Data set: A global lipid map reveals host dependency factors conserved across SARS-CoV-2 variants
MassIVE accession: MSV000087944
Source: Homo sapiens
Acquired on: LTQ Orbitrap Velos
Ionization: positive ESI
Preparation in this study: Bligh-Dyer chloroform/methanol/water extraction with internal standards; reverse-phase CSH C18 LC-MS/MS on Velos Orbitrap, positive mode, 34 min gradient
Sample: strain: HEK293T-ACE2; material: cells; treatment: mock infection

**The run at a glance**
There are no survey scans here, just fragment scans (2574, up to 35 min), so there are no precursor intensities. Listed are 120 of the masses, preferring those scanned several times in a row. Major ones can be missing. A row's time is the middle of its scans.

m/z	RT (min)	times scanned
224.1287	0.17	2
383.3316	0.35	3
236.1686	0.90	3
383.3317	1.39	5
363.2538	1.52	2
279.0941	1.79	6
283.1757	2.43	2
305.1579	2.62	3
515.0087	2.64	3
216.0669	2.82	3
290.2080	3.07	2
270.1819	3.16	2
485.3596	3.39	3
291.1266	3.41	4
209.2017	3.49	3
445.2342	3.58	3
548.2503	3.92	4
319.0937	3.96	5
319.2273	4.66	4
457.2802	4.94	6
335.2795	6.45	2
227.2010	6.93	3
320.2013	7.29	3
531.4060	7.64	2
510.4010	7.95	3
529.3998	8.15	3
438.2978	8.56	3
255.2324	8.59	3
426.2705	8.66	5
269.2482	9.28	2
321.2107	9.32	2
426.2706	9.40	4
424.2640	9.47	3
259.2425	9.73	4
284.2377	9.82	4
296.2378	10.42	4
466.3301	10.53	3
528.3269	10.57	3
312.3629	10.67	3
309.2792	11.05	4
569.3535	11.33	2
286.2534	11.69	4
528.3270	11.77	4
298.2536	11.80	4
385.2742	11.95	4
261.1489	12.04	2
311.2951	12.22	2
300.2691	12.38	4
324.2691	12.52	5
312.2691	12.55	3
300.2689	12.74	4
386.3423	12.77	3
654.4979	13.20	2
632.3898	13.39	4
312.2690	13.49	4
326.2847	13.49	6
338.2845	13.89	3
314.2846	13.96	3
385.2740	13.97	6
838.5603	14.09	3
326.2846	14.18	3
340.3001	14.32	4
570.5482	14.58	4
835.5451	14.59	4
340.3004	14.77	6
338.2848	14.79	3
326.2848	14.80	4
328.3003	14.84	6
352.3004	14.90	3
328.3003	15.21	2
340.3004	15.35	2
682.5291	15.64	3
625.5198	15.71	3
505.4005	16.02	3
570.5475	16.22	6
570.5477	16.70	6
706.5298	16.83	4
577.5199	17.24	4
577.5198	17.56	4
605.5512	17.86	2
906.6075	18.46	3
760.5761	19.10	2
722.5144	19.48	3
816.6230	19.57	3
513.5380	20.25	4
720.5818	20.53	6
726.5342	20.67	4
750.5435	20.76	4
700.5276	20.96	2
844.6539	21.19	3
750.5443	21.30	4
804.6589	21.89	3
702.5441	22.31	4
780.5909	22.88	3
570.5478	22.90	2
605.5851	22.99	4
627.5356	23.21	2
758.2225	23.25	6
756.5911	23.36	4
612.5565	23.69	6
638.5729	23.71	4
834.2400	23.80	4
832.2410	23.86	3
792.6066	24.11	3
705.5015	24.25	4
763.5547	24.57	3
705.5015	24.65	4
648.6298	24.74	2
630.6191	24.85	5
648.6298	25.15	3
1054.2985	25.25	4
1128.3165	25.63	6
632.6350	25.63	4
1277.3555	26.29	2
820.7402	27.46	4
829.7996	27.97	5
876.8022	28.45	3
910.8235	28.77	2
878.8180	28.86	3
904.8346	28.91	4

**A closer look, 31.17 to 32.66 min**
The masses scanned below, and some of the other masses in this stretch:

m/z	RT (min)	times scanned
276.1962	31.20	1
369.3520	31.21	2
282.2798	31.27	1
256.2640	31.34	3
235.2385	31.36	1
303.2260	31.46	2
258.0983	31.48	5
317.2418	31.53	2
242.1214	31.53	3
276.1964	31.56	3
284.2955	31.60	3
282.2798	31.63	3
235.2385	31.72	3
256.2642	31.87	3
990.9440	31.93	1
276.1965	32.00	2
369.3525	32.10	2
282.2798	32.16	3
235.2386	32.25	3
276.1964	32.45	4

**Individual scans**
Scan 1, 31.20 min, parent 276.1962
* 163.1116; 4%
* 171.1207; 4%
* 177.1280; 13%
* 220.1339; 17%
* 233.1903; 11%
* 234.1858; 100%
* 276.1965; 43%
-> The ion is C17H26NO2+.

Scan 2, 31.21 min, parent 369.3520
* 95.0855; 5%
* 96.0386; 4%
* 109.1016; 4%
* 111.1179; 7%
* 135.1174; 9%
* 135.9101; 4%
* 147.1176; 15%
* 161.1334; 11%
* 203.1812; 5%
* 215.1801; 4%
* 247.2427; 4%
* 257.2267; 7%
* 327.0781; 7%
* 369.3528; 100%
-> The ion is C27H45+.

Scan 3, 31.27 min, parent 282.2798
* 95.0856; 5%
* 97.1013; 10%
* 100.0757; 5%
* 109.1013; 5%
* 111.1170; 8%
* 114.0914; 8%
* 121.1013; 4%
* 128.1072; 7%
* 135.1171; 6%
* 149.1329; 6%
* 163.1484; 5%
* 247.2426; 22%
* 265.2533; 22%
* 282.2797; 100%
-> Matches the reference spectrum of FA 18:1 amide: C18H35NO, ion [M+H]+.

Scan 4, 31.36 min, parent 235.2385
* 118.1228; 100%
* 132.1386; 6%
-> Ion formula probably C12H31N2O2+.

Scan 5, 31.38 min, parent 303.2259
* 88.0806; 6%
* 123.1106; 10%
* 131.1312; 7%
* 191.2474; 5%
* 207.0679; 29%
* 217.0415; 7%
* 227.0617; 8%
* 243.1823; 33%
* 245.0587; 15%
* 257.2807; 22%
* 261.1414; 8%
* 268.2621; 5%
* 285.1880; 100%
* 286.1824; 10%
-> Ion formula probably C13H32N2NaO4+. This ion alone may not settle the call. Some main peaks are unassigned, so the spectrum may be mixed.

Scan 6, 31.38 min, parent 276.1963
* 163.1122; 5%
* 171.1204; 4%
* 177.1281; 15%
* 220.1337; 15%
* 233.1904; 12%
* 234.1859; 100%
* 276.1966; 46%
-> The ion is C17H26NO2+.

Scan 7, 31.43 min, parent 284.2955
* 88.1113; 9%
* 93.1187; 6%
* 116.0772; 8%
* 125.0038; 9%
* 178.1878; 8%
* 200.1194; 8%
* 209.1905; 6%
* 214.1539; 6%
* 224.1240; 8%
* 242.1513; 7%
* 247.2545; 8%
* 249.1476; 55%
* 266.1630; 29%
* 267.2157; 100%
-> Ion formula probably C18H38NO+. Some main peaks are unassigned, so the spectrum may be mixed.

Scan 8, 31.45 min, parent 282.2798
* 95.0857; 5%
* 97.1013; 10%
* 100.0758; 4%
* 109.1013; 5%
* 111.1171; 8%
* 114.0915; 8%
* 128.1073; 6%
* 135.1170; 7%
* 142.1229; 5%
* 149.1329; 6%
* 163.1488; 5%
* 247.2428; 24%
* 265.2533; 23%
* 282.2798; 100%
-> FA 18:1 amide, C18H35NO, [M+H]+ (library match).

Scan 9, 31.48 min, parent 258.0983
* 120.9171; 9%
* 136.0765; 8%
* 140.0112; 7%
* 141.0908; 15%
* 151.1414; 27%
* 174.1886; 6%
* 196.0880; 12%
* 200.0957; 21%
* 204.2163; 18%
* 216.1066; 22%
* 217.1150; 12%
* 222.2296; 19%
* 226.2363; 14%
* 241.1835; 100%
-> Small ions: 141.0908 C8H13O2+, 136.0765 C8H10NO+.

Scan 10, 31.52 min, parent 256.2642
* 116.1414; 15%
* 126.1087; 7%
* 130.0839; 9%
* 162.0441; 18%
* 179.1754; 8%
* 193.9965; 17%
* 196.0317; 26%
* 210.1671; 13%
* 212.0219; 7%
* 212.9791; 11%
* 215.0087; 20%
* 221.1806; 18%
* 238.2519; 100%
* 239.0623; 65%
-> Ion formula probably C16H34NO+. This scan alone may not settle the call. Some main peaks are unassigned, so the spectrum may be mixed.

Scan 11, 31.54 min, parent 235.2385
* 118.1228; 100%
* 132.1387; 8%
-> Ion formula probably C12H31N2O2+.

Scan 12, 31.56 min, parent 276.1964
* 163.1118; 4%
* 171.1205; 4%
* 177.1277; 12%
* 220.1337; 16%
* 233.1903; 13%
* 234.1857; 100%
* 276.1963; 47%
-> The ion is C17H26NO2+.

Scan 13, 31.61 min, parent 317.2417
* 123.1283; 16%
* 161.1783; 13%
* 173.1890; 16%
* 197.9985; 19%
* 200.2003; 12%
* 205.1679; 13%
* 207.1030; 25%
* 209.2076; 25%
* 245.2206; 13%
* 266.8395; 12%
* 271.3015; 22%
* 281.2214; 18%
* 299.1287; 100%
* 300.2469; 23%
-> Precursor loses 2 H2O to 281.2214.

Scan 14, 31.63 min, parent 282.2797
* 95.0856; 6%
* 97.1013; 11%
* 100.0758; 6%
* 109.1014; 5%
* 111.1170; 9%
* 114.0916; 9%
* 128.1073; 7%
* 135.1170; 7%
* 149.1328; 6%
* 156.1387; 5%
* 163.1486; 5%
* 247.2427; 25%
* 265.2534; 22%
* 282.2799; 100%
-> A weak lead: FA 18:1 amide, C18H35NO, [M+H]+.

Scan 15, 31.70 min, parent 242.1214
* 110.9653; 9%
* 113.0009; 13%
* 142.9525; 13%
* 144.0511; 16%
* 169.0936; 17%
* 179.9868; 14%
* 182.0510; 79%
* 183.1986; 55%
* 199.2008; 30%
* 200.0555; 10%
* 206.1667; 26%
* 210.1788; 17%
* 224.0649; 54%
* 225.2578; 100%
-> Ion formula probably C12H20NO2S+. This scan alone may not settle the call. Some main peaks are unassigned, so the spectrum may be mixed.

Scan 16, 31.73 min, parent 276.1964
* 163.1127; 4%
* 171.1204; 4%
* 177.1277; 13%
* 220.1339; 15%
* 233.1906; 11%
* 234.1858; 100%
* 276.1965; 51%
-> The ion is C17H26NO2+.

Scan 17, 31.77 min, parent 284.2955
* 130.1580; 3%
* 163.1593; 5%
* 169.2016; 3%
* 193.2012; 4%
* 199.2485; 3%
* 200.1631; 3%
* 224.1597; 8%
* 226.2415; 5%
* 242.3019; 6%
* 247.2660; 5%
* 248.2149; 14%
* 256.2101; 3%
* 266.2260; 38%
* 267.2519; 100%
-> Ion formula probably C18H38NO+. Some main peaks are unassigned, so the spectrum may be mixed.

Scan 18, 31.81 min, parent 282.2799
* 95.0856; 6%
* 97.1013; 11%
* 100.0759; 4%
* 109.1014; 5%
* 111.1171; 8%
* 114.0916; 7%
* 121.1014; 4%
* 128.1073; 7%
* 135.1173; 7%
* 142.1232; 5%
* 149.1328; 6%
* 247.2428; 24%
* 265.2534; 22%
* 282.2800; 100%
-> C18H35NO, seen as [M+H]+: FA 18:1 amide.

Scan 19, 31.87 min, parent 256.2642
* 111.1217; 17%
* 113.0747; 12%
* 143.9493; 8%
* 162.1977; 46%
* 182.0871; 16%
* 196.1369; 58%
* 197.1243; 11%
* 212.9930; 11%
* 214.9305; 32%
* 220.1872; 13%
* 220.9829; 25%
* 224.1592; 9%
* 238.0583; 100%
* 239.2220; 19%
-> Ion formula probably C16H34NO+. This scan alone may not settle the call. Some main peaks are unassigned, so the spectrum may be mixed.

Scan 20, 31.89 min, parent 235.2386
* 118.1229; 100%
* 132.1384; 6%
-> Ion formula probably C12H31N2O2+.

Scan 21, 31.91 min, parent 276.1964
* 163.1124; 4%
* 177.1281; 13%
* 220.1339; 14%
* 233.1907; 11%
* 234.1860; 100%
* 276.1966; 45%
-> The ion is C17H26NO2+.

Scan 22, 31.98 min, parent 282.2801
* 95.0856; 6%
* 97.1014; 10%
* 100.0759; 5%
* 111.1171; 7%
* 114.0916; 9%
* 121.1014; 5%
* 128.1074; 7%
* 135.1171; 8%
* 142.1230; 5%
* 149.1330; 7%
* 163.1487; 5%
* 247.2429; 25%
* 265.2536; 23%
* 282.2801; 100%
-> FA 18:1 amide, C18H35NO, [M+H]+ (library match). The chain is known only by its carbons and double bonds.

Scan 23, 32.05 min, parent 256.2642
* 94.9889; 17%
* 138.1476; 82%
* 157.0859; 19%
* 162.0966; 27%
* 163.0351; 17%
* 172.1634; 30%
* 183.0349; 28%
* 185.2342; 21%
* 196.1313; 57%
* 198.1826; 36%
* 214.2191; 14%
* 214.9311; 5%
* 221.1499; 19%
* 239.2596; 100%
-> Ion formula probably C16H34NO+. This scan alone may not settle the call. Some main peaks are unassigned, so the spectrum may be mixed.

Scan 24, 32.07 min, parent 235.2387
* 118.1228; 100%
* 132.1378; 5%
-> Ion formula probably C12H31N2O2+.

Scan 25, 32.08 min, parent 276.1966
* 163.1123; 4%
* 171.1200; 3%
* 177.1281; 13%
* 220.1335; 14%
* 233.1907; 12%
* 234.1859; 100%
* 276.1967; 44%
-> The ion is C17H26NO2+.

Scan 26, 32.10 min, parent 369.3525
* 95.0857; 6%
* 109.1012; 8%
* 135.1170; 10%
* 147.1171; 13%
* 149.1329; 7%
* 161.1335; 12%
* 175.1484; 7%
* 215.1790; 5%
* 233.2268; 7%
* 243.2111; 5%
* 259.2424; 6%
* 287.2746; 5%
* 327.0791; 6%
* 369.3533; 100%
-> [M+H-H2O]+ of C27H46O; probably Cholesterol, CC(C)CCCC(C)C1CCC2C3CC=C4CC(O)CCC4(C)C3CCC12C or a near isomer.
Chance of each structure: Cholesterol, CC(C)CCCC(C)C1CCC2C3CC=C4CC(O)CCC4(C)C3CCC12C as [M+H-H2O]+ 48%; 5-beta-cholestan-3-beta,6-beta-diol, CC(C)CCCC(C)C1CCC2C3CC(O)C4CC(O)CCC4(C)C3CCC12C as [M+H-2H2O]+ 9%; CCCCCCC(C)C1CCC2C3CC=C4CC(O)CCC4(C)C3CCC12C as [M+H-H2O]+ 6%; 5beta-cholestane-3alpha,7alpha-diol, CC(C)CCCC(C)C1CCC2C3C(O)CC4CC(O)CCC4(C)C3CCC12C as [M+H-2H2O]+ 5%; CC(CCC(C)(C)C)C1CCC2C3CC=C4CC(O)CCC4(C)C3CCC12C as [M+H-H2O]+ 3%; none of these 29%

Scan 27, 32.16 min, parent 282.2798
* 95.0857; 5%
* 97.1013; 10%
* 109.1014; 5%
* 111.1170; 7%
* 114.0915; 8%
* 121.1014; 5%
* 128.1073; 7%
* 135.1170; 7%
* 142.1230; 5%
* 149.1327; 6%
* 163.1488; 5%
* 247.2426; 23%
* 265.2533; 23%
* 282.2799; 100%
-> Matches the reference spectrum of FA 18:1 amide: C18H35NO, ion [M+H]+. Double-bond position and branching are not determined.

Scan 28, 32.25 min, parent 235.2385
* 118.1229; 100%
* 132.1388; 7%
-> Ion formula probably C12H31N2O2+.

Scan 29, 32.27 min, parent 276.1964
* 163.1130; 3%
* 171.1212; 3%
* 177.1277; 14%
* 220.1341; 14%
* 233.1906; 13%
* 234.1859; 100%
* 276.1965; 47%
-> The ion is C17H26NO2+.

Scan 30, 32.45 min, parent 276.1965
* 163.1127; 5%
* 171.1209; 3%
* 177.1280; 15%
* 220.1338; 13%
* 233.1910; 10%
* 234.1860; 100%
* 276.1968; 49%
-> The ion is C17H26NO2+.

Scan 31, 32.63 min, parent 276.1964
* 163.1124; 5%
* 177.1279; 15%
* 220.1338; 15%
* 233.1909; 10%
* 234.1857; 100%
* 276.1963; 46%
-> The ion is C17H26NO2+.

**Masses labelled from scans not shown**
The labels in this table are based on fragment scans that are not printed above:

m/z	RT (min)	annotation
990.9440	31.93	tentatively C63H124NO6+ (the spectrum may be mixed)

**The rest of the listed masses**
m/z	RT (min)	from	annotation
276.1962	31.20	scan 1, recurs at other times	C17H26NO2+ (perhaps background, or a peak's tail)
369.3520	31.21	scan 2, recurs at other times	C27H45+ (perhaps background, or a peak's tail)
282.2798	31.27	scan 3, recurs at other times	putatively FA 18:1 amide, C18H35NO [M+H]+, usually a lab contaminant (perhaps background, or a peak's tail)
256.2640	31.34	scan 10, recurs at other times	tentatively C16H34NO+ (the spectrum may be mixed) (perhaps background, or a peak's tail)
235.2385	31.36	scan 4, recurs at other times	tentatively C12H31N2O2+ (perhaps background, or a peak's tail)
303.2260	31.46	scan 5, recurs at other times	tentatively C13H32N2NaO4+ (the spectrum may be mixed) (perhaps background, or a peak's tail)
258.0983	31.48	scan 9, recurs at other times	unknown (perhaps background, or a peak's tail)
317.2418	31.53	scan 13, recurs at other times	unknown (perhaps background, or a peak's tail)
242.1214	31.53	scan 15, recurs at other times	tentatively C12H20NO2S+ (the spectrum may be mixed) (perhaps background, or a peak's tail)
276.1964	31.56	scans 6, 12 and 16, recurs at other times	C17H26NO2+ (perhaps background, or a peak's tail)
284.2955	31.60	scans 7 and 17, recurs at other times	tentatively C18H38NO+ (the spectrum may be mixed) (perhaps background, or a peak's tail)
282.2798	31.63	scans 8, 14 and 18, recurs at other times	putatively FA 18:1 amide, C18H35NO [M+H]+, usually a lab contaminant (perhaps background, or a peak's tail)
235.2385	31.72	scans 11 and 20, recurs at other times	tentatively C12H31N2O2+ (perhaps background, or a peak's tail)
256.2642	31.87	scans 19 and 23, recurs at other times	tentatively C16H34NO+ (the spectrum may be mixed) (perhaps background, or a peak's tail)
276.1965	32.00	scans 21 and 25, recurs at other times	C17H26NO2+ (perhaps background, or a peak's tail)
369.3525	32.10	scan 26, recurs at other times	likely Cholesterol or an isomer, C27H46O [M+H-H2O]+ (perhaps background, or a peak's tail)
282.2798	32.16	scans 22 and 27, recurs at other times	putatively FA 18:1 amide, C18H35NO [M+H]+, usually a lab contaminant (perhaps background, or a peak's tail)
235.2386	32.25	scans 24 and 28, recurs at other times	tentatively C12H31N2O2+ (perhaps background, or a peak's tail)
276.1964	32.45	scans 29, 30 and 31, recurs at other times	C17H26NO2+ (perhaps background, or a peak's tail)